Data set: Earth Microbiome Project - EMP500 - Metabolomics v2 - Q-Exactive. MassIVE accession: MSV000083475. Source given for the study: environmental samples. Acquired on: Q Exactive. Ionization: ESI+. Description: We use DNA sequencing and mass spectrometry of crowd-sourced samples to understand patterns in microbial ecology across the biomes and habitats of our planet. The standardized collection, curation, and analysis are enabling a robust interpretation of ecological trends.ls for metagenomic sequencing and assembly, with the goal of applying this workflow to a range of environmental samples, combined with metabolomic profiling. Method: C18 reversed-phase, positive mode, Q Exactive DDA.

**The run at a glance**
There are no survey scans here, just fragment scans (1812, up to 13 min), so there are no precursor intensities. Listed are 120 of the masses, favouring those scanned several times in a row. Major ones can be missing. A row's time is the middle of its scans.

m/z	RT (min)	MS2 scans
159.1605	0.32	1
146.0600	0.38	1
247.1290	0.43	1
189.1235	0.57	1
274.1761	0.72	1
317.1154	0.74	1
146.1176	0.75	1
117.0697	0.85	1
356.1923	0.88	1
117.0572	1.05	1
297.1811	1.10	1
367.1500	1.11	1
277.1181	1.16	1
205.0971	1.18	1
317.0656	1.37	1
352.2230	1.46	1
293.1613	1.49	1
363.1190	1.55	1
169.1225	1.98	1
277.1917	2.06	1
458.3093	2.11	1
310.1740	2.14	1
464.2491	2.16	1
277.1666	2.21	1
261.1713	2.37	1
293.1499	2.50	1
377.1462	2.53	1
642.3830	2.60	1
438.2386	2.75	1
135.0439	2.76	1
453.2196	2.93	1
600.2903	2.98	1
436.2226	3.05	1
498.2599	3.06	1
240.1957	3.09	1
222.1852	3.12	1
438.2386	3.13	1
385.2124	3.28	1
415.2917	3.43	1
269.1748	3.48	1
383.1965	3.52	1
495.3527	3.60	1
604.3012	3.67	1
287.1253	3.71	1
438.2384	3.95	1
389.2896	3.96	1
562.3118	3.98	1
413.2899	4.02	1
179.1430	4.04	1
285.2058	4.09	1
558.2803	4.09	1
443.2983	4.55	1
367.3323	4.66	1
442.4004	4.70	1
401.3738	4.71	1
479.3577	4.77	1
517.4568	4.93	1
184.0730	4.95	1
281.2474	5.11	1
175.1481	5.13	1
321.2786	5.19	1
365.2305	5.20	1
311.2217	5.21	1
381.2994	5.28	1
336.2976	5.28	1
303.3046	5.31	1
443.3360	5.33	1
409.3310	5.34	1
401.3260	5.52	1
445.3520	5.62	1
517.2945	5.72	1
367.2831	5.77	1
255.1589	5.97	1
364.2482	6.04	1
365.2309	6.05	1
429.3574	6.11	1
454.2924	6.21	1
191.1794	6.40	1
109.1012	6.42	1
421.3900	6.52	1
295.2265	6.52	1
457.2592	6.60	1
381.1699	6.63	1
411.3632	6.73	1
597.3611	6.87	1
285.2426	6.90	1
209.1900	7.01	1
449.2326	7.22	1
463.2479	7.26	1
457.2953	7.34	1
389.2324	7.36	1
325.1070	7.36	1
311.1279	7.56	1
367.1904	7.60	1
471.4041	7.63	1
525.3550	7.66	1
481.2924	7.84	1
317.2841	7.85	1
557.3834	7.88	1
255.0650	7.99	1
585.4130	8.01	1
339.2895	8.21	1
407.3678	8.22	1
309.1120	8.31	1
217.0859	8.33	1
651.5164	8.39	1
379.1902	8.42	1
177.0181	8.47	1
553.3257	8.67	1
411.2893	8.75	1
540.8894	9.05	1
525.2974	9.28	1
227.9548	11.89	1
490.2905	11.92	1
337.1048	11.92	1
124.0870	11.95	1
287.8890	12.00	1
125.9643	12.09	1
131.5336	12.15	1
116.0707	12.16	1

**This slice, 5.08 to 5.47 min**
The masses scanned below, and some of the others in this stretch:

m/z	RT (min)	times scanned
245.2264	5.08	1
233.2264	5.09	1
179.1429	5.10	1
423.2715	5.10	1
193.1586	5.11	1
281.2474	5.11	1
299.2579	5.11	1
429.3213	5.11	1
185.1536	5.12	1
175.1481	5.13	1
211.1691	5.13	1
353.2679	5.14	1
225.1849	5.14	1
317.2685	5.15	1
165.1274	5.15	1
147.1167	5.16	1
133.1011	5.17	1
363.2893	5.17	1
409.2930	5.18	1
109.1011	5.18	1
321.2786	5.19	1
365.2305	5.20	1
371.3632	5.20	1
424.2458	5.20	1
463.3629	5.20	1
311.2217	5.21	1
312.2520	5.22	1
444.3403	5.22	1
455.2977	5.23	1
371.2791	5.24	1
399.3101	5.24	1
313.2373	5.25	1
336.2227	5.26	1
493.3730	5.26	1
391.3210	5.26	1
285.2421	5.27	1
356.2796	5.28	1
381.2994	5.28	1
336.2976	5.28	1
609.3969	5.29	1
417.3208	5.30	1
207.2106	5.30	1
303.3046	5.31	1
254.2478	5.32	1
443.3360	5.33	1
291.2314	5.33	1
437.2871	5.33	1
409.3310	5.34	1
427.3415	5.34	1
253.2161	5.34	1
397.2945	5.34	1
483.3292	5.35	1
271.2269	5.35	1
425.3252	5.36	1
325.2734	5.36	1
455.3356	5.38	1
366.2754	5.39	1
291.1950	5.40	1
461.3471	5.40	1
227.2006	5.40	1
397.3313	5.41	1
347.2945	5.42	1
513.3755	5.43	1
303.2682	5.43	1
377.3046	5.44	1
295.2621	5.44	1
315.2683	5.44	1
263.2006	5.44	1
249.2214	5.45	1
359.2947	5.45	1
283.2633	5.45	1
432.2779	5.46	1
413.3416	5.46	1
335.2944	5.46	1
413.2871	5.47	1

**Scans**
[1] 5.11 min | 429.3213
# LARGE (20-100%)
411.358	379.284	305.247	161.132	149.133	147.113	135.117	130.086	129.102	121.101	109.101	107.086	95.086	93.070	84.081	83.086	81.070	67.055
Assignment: By mass alone: 161.132 C12H17+, 149.133 C11H17+, 130.086 C6H12NO2+, 129.102 C6H13N2O+, 109.101 C8H13+, 107.086 C8H11+, 95.086 C7H11+, 93.070 C7H9+, 84.081 C5H10N+, 83.086 C6H11+, 81.070 C6H9+, 67.055 C5H7+.

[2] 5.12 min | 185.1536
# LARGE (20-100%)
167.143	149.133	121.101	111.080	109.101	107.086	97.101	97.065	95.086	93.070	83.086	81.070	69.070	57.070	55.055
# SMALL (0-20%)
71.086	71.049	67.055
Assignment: [M+H]+ of C11H20O2; probably delta-Undecalactone, CCCCCCC1CCCC(=O)O1 or a near isomer. (p = 0.80).
Peaks: m/z 55.055 C4H7+; m/z 57.070 C4H9+; m/z 67.055 C5H7+; m/z 69.070 C5H9+; m/z 71.049 C4H7O+; m/z 71.086 C5H11+; m/z 81.070 C6H9+; m/z 83.086 C6H11+; m/z 93.070 C7H9+; m/z 95.086 C7H11+ (loss of C4H10O2); m/z 97.065 C6H9O+ (loss of C5H12O); m/z 97.101 C7H13+ (loss of C4H8O2); m/z 107.086 C8H11+; m/z 109.101 C8H13+ (loss of C3H8O2); m/z 111.080 C7H11O+ (loss of C4H10O); m/z 149.133 C11H17+ (loss of 2 H2O); m/z 167.143 C11H19O+ (loss of H2O)
Structure candidates, most likely first: delta-Undecalactone, CCCCCCC1CCCC(=O)O1 as [M+H]+, p=0.16; 11-hydroxyundecanoic acid, O=C(O)CCCCCCCCCCO as [M+H-H2O]+, p=0.06; CCCCCCC1(C)CCC(=O)O1 as [M+H]+, p=0.04; something else, p=0.74

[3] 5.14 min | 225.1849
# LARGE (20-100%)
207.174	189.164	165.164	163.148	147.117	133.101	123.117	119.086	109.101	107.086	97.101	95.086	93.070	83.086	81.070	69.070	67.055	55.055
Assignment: Level 3: related to the [M+H-H2O]+ ion of 16-hydroxypalmitic acid, O=C(O)CCCCCCCCCCCCCCCO, with -C2H6 (-30.0470 Da). That gives C14H25O2+. The link is tentative.
Peaks: m/z 55.055 C4H7+; m/z 67.055 C5H7+; m/z 69.070 C5H9+; m/z 81.070 C6H9+; m/z 83.086 C6H11+; m/z 93.070 C7H9+; m/z 95.086 C7H11+; m/z 97.101 C7H13+; m/z 107.086 C8H11+; m/z 109.101 C8H13+; m/z 119.086 C9H11+; m/z 147.117 C11H15+; m/z 163.148 C12H19+ (loss of C2H6O2); m/z 165.164 C12H21+ (loss of C2H4O2); m/z 189.164 C14H21+ (loss of 2 H2O); m/z 207.174 C14H23O+ (loss of H2O)

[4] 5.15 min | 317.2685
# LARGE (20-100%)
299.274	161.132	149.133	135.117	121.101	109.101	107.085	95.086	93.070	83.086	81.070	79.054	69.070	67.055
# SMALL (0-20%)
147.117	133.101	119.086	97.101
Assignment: Ion formula C18H37O4+; adduct and structure open. This ion alone may not settle the call. (p = 0.97).
Peaks: m/z 67.055 C5H7+; m/z 69.070 C5H9+; m/z 79.054 C6H7+; m/z 81.070 C6H9+; m/z 83.086 C6H11+; m/z 93.070 C7H9+; m/z 95.086 C7H11+; m/z 97.101 C7H13+; m/z 107.085 C8H11+; m/z 109.101 C8H13+; m/z 119.086 C9H11+; m/z 147.117 C11H15+; m/z 149.133 C11H17+; m/z 161.132 C12H17+

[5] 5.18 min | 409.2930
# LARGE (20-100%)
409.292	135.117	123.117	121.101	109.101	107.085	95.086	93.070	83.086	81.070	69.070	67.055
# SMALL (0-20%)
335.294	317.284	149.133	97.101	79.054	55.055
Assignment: By mass alone: 149.133 C11H17+, 109.101 C8H13+, 107.085 C8H11+, 97.101 C7H13+, 95.086 C7H11+, 93.070 C7H9+, 83.086 C6H11+, 81.070 C6H9+, 79.054 C6H7+, 69.070 C5H9+, 67.055 C5H7+, 55.055 C4H7+.

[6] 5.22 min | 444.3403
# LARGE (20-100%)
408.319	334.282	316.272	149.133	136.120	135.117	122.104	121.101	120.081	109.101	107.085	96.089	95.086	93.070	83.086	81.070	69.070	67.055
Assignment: Neutral losses: 2 H2O to 408.319. By mass alone: 149.133 C11H17+, 120.081 C8H10N+, 109.101 C8H13+, 107.085 C8H11+, 95.086 C7H11+, 93.070 C7H9+, 83.086 C6H11+, 81.070 C6H9+, 69.070 C5H9+, 67.055 C5H7+. Ranked ion formulas (unconfirmed): C27H46N3S+ 0.13.

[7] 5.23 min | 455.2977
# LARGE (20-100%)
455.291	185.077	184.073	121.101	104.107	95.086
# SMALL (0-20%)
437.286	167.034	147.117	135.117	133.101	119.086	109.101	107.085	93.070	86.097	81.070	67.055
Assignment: Neutral losses: H2O to 437.286. By mass alone: 147.117 C11H15+, 119.086 C9H11+, 109.101 C8H13+, 107.085 C8H11+, 104.107 C5H14NO+, 95.086 C7H11+, 93.070 C7H9+, 86.097 C5H12N+, 81.070 C6H9+.

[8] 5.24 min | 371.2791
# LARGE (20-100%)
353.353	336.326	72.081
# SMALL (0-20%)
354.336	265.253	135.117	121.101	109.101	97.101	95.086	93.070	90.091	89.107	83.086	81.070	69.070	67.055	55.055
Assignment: Best ion formula, uncertain: C21H39O5+. This ion alone may not settle the call. Some main peaks are unassigned, so the spectrum may be mixed.

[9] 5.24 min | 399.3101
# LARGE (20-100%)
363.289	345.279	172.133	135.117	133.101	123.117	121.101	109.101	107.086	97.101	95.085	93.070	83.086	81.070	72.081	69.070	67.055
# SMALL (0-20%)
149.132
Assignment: Best ion formula, uncertain: C23H43O5+. This spectrum alone may not be enough to confirm it. (p = 0.57).
Peaks: m/z 67.055 C5H7+; m/z 69.070 C5H9+; m/z 81.070 C6H9+; m/z 83.086 C6H11+; m/z 93.070 C7H9+; m/z 95.085 C7H11+; m/z 97.101 C7H13+; m/z 107.086 C8H11+; m/z 109.101 C8H13+; m/z 149.132 C11H17+; m/z 345.279 C23H37O2+ (loss of 3 H2O); m/z 363.289 C23H39O3+ (loss of 2 H2O)

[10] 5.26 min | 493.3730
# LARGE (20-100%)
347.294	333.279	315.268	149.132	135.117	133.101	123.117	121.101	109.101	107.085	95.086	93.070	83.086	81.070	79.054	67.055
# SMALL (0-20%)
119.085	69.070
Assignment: By mass alone: 149.132 C11H17+, 119.085 C9H11+, 109.101 C8H13+, 107.085 C8H11+, 95.086 C7H11+, 93.070 C7H9+, 83.086 C6H11+, 81.070 C6H9+, 79.054 C6H7+, 69.070 C5H9+, 67.055 C5H7+.

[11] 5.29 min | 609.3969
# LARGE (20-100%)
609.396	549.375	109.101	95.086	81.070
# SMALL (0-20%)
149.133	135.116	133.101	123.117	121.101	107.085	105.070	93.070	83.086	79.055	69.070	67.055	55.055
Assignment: Neutral losses: C2H4O2 to 549.375. Ranked ion formulas (unconfirmed): C38H57O4S+ 0.70; C32H58NaO9+ 0.14. The first would be C38H56O4S as [M+H]+. If C38H57O4S+: assigned ions: 549.375 C36H53O2S+, 149.133 C11H17+, 109.101 C8H13+, 107.085 C8H11+, 105.070 C8H9+, 95.086 C7H11+, 93.070 C7H9+, 83.086 C6H11+, 81.070 C6H9+, 79.055 C6H7+, 69.070 C5H9+, 67.055 C5H7+, 55.055 C4H7+.

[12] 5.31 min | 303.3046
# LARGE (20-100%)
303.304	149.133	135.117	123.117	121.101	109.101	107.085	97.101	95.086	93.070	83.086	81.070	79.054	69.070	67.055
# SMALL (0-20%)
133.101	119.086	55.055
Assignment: Ion formula C22H39+; adduct and structure open. (p = 0.98).
Peaks: m/z 55.055 C4H7+; m/z 67.055 C5H7+; m/z 69.070 C5H9+; m/z 79.054 C6H7+; m/z 81.070 C6H9+; m/z 83.086 C6H11+; m/z 93.070 C7H9+; m/z 95.086 C7H11+; m/z 97.101 C7H13+; m/z 107.085 C8H11+; m/z 109.101 C8H13+; m/z 119.086 C9H11+; m/z 149.133 C11H17+; m/z 303.304 C22H39+ (precursor)

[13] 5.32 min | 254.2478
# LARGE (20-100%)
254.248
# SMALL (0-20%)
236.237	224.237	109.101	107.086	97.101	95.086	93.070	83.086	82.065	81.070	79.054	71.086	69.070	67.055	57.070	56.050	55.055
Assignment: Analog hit: SPB 18:1;O2 | [M+H-H2O]+ | delta -28.0313 | -C2H4. That gives C16H32NO+. The scaffold is a hypothesis.
Peaks: m/z 55.055 C4H7+; m/z 56.050 C3H6N+; m/z 57.070 C4H9+; m/z 67.055 C5H7+; m/z 69.070 C5H9+; m/z 71.086 C5H11+; m/z 79.054 C6H7+; m/z 81.070 C6H9+; m/z 82.065 C5H8N+; m/z 83.086 C6H11+; m/z 93.070 C7H9+; m/z 95.086 C7H11+; m/z 97.101 C7H13+; m/z 107.086 C8H11+; m/z 109.101 C8H13+; m/z 224.237 C15H30N+ (loss of CH2O); m/z 236.237 C16H30N+ (loss of H2O); m/z 254.248 C16H32NO+ (precursor)

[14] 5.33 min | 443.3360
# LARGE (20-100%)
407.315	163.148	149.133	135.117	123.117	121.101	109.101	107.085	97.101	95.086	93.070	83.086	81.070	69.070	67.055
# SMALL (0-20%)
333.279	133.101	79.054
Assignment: Best ion formula, uncertain: C25H47O6+. This ion alone may not settle the call. (p = 0.63).
Peaks: m/z 67.055 C5H7+; m/z 69.070 C5H9+; m/z 79.054 C6H7+; m/z 81.070 C6H9+; m/z 83.086 C6H11+; m/z 93.070 C7H9+; m/z 95.086 C7H11+; m/z 97.101 C7H13+; m/z 107.085 C8H11+; m/z 109.101 C8H13+; m/z 149.133 C11H17+; m/z 163.148 C12H19+; m/z 333.279 C22H37O2+; m/z 407.315 C25H43O4+ (loss of 2 H2O)

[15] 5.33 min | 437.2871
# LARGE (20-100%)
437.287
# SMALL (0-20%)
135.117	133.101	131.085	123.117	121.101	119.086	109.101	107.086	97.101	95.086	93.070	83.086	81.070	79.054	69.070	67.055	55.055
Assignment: By mass alone: 131.085 C10H11+, 119.086 C9H11+, 109.101 C8H13+, 107.086 C8H11+, 97.101 C7H13+, 95.086 C7H11+, 93.070 C7H9+, 83.086 C6H11+, 81.070 C6H9+, 79.054 C6H7+, 69.070 C5H9+, 67.055 C5H7+. Ranked ion formulas (unconfirmed): C23H42NaO6+ 0.26; C20H41N2O8+ 0.08.

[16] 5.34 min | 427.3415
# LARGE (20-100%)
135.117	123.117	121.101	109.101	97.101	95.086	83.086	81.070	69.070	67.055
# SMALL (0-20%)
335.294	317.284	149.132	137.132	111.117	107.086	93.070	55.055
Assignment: Level 3: related to MG 18:1, with +C4H6O (+70.0419 Da). Formula C25H46O5, [M+H]+. The formula is firmer than the structure.
Peaks: m/z 55.055 C4H7+; m/z 67.055 C5H7+; m/z 69.070 C5H9+; m/z 81.070 C6H9+; m/z 83.086 C6H11+; m/z 93.070 C7H9+; m/z 95.086 C7H11+; m/z 97.101 C7H13+; m/z 107.086 C8H11+; m/z 109.101 C8H13+; m/z 111.117 C8H15+; m/z 137.132 C10H17+; m/z 149.132 C11H17+; m/z 317.284 C22H37O+; m/z 335.294 C22H39O2+ (loss of C3H8O3)

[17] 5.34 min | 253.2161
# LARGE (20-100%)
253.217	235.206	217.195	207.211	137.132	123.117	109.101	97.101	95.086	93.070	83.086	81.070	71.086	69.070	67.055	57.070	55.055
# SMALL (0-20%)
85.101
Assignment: Level 3: related to FA 18:1, with -C2H6 (-30.0470 Da). So [M+H]+ of C16H28O2. The formula is firmer than the structure.
Peaks: m/z 55.055 C4H7+; m/z 57.070 C4H9+; m/z 67.055 C5H7+; m/z 69.070 C5H9+; m/z 71.086 C5H11+; m/z 81.070 C6H9+; m/z 83.086 C6H11+; m/z 85.101 C6H13+; m/z 93.070 C7H9+; m/z 95.086 C7H11+; m/z 97.101 C7H13+; m/z 109.101 C8H13+; m/z 137.132 C10H17+; m/z 217.195 C16H25+ (loss of 2 H2O); m/z 235.206 C16H27O+ (loss of H2O); m/z 253.217 C16H29O2+ (precursor)

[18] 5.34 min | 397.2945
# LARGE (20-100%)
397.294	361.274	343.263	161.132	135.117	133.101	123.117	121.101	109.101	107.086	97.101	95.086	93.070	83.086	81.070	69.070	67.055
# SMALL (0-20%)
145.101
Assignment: Best ion formula, uncertain: C23H41O5+.
Peaks: m/z 67.055 C5H7+; m/z 69.070 C5H9+; m/z 81.070 C6H9+; m/z 83.086 C6H11+; m/z 93.070 C7H9+; m/z 95.086 C7H11+; m/z 97.101 C7H13+; m/z 107.086 C8H11+; m/z 109.101 C8H13+; m/z 145.101 C11H13+; m/z 161.132 C12H17+; m/z 343.263 C23H35O2+ (loss of 3 H2O); m/z 361.274 C23H37O3+ (loss of 2 H2O); m/z 397.294 C23H41O5+ (precursor)

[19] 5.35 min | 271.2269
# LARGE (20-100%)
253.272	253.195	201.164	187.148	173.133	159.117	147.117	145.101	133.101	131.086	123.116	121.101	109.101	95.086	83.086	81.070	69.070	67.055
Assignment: Ion formula C16H31O3+; adduct and structure open. (p = 0.94).
Peaks: m/z 67.055 C5H7+; m/z 69.070 C5H9+; m/z 81.070 C6H9+; m/z 83.086 C6H11+; m/z 95.086 C7H11+; m/z 109.101 C8H13+; m/z 131.086 C10H11+; m/z 145.101 C11H13+; m/z 147.117 C11H15+; m/z 173.133 C13H17+; m/z 187.148 C14H19+; m/z 201.164 C15H21+

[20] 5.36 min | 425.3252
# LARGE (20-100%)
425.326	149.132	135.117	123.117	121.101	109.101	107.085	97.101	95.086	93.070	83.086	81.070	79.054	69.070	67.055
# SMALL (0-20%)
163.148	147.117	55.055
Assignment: Ion C25H45O5+; neutral C25H44O5, RDBE 4; structure open.
Peaks: m/z 55.055 C4H7+; m/z 67.055 C5H7+; m/z 69.070 C5H9+; m/z 79.054 C6H7+; m/z 81.070 C6H9+; m/z 83.086 C6H11+; m/z 93.070 C7H9+; m/z 95.086 C7H11+; m/z 97.101 C7H13+; m/z 107.085 C8H11+; m/z 109.101 C8H13+; m/z 147.117 C11H15+; m/z 149.132 C11H17+; m/z 163.148 C12H19+; m/z 425.326 C25H45O5+ (precursor)

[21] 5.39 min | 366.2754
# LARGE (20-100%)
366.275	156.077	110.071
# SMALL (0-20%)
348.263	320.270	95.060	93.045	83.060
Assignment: C20H36N3O3+; most likely C20H35N3O3 as [M+H]+. No structure assigned. (p = 1.00). Class: Carboxylic acids and derivatives.
Peaks: m/z 110.071 C5H8N3+; m/z 156.077 C6H10N3O2+; m/z 320.270 C19H34N3O+ (loss of CH2O2); m/z 366.275 C20H36N3O3+ (precursor)
Structure candidates for C20H35N3O3 [M+H]+, most likely first: C14:0 N-Acyl Histidine, CCCCCCCCCCCCCC(=O)NC(Cc1cnc[nH]1)C(=O)O, p=0.14; something else, p=0.86

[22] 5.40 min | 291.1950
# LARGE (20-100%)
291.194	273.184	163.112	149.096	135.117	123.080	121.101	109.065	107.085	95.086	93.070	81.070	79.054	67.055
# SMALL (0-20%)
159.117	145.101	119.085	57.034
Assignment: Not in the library, but it fragments like 8-[3-oxo-2-[(E)-pent-2-enyl]cyclopenten-1-yl]octanoic acid (CCC=CCC1=C(CCCCCCCC(=O)O)CCC1=O) offset by -2.0157 = -H2. Formula C18H26O3, [M+H]+. Treat the relationship as a lead only.
Peaks: m/z 79.054 C6H7+; m/z 81.070 C6H9+; m/z 93.070 C7H9+; m/z 95.086 C7H11+; m/z 107.085 C8H11+; m/z 109.065 C7H9O+; m/z 119.085 C9H11+; m/z 123.080 C8H11O+; m/z 145.101 C11H13+; m/z 149.096 C10H13O+; m/z 159.117 C12H15+; m/z 163.112 C11H15O+; m/z 273.184 C18H25O2+ (loss of H2O); m/z 291.194 C18H27O3+ (precursor)

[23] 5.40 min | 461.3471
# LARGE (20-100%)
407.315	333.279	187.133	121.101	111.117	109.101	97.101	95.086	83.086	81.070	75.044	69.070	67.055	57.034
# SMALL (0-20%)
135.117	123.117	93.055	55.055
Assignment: C25H49O7+; most likely C25H48O7 as [M+H]+. No structure assigned. (p = 0.84).
Peaks: m/z 55.055 C4H7+; m/z 57.034 C3H5O+; m/z 67.055 C5H7+; m/z 69.070 C5H9+; m/z 75.044 C3H7O2+; m/z 81.070 C6H9+; m/z 83.086 C6H11+; m/z 93.055 C3H9O3+; m/z 95.086 C7H11+; m/z 97.101 C7H13+; m/z 109.101 C8H13+; m/z 111.117 C8H15+; m/z 187.133 C10H19O3+; m/z 333.279 C22H37O2+; m/z 407.315 C25H43O4+ (loss of 3 H2O)

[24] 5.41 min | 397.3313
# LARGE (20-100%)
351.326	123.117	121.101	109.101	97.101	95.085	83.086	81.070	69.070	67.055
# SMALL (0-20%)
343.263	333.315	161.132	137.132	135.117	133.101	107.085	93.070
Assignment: Best ion formula, uncertain: C24H45O4+. This spectrum alone may not be enough to confirm it. (p = 0.65).
Peaks: m/z 67.055 C5H7+; m/z 69.070 C5H9+; m/z 81.070 C6H9+; m/z 83.086 C6H11+; m/z 93.070 C7H9+; m/z 95.085 C7H11+; m/z 97.101 C7H13+; m/z 107.085 C8H11+; m/z 109.101 C8H13+; m/z 137.132 C10H17+; m/z 161.132 C12H17+; m/z 333.315 C23H41O+ (loss of CH2O2 + H2O); m/z 351.326 C23H43O2+ (loss of CH2O2)

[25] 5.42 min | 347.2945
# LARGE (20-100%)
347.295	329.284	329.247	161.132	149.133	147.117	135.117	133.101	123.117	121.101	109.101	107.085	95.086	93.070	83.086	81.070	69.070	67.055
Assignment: Ion formula C23H39O2+; adduct and structure open. (p = 0.99).
Peaks: m/z 67.055 C5H7+; m/z 69.070 C5H9+; m/z 81.070 C6H9+; m/z 83.086 C6H11+; m/z 93.070 C7H9+; m/z 95.086 C7H11+; m/z 107.085 C8H11+; m/z 109.101 C8H13+; m/z 147.117 C11H15+; m/z 149.133 C11H17+; m/z 161.132 C12H17+; m/z 329.284 C23H37O+ (loss of H2O); m/z 347.295 C23H39O2+ (precursor)

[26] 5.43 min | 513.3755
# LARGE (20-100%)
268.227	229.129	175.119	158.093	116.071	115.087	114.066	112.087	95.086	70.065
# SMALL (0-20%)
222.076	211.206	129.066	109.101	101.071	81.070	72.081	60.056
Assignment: By mass alone: 158.093 C6H12N3O2+, 129.066 C5H9N2O2+, 116.071 C5H10NO2+, 115.087 C5H11N2O+, 114.066 C4H8N3O+, 112.087 C5H10N3+, 109.101 C8H13+, 101.071 C4H9N2O+, 95.086 C7H11+, 81.070 C6H9+, 72.081 C4H10N+, 70.065 C4H8N+. Ranked ion formulas (unconfirmed): C25H49N6O5+ 0.08.

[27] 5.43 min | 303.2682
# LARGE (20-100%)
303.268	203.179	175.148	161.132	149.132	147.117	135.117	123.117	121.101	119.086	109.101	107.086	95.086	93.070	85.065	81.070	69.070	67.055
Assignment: Ion formula C21H35O+; adduct and structure open. (p = 1.00).
Peaks: m/z 67.055 C5H7+; m/z 69.070 C5H9+; m/z 81.070 C6H9+; m/z 85.065 C5H9O+; m/z 93.070 C7H9+; m/z 95.086 C7H11+; m/z 107.086 C8H11+; m/z 109.101 C8H13+; m/z 119.086 C9H11+; m/z 147.117 C11H15+; m/z 149.132 C11H17+; m/z 161.132 C12H17+; m/z 175.148 C13H19+; m/z 203.179 C15H23+; m/z 303.268 C21H35O+ (precursor)

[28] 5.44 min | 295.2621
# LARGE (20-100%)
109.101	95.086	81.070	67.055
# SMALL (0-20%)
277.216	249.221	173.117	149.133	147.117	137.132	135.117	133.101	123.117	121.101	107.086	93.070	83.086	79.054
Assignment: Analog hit: FA 18:3 ethyl ester | [M+H]+ | delta -12.0000 | -C. Likely C19H34O2, observed as [M+H]+. Treat the relationship as a lead only.
Peaks: m/z 67.055 C5H7+; m/z 79.054 C6H7+; m/z 81.070 C6H9+; m/z 83.086 C6H11+; m/z 93.070 C7H9+; m/z 95.086 C7H11+; m/z 107.086 C8H11+; m/z 109.101 C8H13+; m/z 137.132 C10H17+; m/z 147.117 C11H15+; m/z 149.133 C11H17+; m/z 249.221 C17H29O+ (loss of C2H6O)

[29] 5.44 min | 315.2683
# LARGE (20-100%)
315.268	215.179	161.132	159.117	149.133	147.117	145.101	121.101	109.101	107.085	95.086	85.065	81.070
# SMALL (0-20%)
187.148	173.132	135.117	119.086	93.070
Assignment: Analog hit: 24-oxocholesterol (LMST01010133) | CC(C)C(=O)CCC(C)C1CCC2C3CC=C4CC(O)CCC4(C)C3CCC12C | [M+H-H2O]+ | delta -68.0626 | -C5H8. That gives C22H35O+. The link is tentative.
Peaks: m/z 81.070 C6H9+; m/z 93.070 C7H9+; m/z 95.086 C7H11+; m/z 107.085 C8H11+; m/z 109.101 C8H13+; m/z 119.086 C9H11+; m/z 145.101 C11H13+; m/z 147.117 C11H15+; m/z 149.133 C11H17+; m/z 159.117 C12H15+; m/z 161.132 C12H17+; m/z 173.132 C13H17+; m/z 187.148 C14H19+; m/z 215.179 C16H23+; m/z 315.268 C22H35O+ (precursor)

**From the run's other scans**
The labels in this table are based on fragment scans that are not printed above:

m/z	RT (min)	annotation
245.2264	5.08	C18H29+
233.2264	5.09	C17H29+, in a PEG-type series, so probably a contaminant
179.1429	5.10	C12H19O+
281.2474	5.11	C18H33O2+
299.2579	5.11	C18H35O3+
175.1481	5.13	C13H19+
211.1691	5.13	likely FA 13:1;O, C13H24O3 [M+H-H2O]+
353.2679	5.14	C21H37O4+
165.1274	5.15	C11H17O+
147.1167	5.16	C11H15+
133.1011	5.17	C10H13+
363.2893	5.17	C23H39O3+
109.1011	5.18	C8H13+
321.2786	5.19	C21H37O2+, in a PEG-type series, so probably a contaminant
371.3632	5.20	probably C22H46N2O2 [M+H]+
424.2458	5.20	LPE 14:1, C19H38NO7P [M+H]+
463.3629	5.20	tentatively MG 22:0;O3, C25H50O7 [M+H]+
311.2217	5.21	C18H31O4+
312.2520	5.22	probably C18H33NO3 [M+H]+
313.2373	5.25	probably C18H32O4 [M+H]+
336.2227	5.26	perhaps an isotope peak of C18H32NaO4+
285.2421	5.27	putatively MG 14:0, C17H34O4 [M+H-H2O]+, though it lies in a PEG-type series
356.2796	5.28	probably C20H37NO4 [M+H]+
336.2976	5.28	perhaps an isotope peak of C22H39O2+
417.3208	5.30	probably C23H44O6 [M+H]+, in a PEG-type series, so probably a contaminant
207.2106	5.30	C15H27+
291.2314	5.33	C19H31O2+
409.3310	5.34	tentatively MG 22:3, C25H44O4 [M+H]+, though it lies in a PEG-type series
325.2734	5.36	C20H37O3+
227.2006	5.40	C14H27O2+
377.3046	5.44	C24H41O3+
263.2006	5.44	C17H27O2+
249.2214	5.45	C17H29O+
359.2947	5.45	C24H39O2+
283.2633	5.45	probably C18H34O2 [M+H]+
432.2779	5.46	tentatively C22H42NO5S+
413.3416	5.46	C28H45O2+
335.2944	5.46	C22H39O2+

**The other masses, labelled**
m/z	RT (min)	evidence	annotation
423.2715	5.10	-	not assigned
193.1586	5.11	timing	probably [M+H-2H2O]+ of the molecule that gives 211.1691 (likely FA 13:1;O)
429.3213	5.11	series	probably an ethoxylated polymer, in a series with steps of C2H4O
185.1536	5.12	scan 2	likely delta-Undecalactone or an isomer, C11H20O2 [M+H]+
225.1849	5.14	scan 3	C14H25O2+
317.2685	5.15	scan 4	probably C18H37O4+
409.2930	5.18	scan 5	not assigned
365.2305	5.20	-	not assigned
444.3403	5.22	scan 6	not assigned
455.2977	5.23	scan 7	not assigned
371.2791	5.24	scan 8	tentatively C21H39O5+ (the spectrum may be mixed)
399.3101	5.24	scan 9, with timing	probably [M+H-H2O]+ of the molecule that gives 417.3208 (C23H44O6), in a PEG-type series, so probably a contaminant
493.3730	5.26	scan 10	not assigned
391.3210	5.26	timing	probably [M+H-H2O]+ of the molecule that gives 409.3310 (tentatively MG 22:3), though it lies in a PEG-type series
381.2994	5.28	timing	probably [M+H-2H2O]+ of the molecule that gives 417.3208 (C23H44O6), in a PEG-type series, so probably a contaminant
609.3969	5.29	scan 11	not assigned
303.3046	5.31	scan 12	C22H39+
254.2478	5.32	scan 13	C16H32NO+
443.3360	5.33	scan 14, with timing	probably [M+H-H2O]+ of the molecule that gives 461.3471 (C25H48O7), in a PEG-type series, so probably a contaminant
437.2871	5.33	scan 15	not assigned
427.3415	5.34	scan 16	probably C25H46O5 [M+H]+
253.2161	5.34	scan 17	probably C16H28O2 [M+H]+, in a PEG-type series, so probably a contaminant
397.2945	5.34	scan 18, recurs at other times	tentatively C23H41O5+ (perhaps background, or a peak's tail)
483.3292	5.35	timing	probably [M+Na]+ of the molecule that gives 461.3471 (C25H48O7), in a PEG-type series, so probably a contaminant
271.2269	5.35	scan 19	C16H31O3+
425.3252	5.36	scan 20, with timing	probably [M+H-2H2O]+ of the molecule that gives 461.3471 (C25H48O7), in a PEG-type series, so probably a contaminant
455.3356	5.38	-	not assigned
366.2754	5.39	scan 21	probably C20H35N3O3 [M+H]+
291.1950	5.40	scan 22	probably C18H26O3 [M+H]+
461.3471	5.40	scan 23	probably C25H48O7 [M+H]+, in a PEG-type series, so probably a contaminant
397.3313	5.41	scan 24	tentatively C24H45O4+
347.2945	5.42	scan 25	C23H39O2+
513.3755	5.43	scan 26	not assigned
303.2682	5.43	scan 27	C21H35O+
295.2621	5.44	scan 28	probably C19H34O2 [M+H]+
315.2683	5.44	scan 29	C22H35O+
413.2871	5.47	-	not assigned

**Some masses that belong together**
- At 5.13 min, 2 masses probably come from one molecule, likely FA 13:1;O (C13H24O3): 211.1691 [M+H-H2O]+ and 193.1586 [M+H-2H2O]+.
- At 5.30 min, 3 masses probably come from one molecule, C23H44O6, in a PEG-type series, so probably a contaminant: 417.3208 [M+H]+, 399.3101 [M+H-H2O]+ and 381.2994 [M+H-2H2O]+.
- At 5.34 min, 2 masses probably come from one molecule, tentatively MG 22:3 (C25H44O4), though it lies in a PEG-type series: 409.3310 [M+H]+ and 391.3210 [M+H-H2O]+.
- At 5.40 min, 4 masses probably come from one molecule, C25H48O7, in a PEG-type series, so probably a contaminant: 461.3471 [M+H]+, 483.3292 [M+Na]+, 443.3360 [M+H-H2O]+ and 425.3252 [M+H-2H2O]+.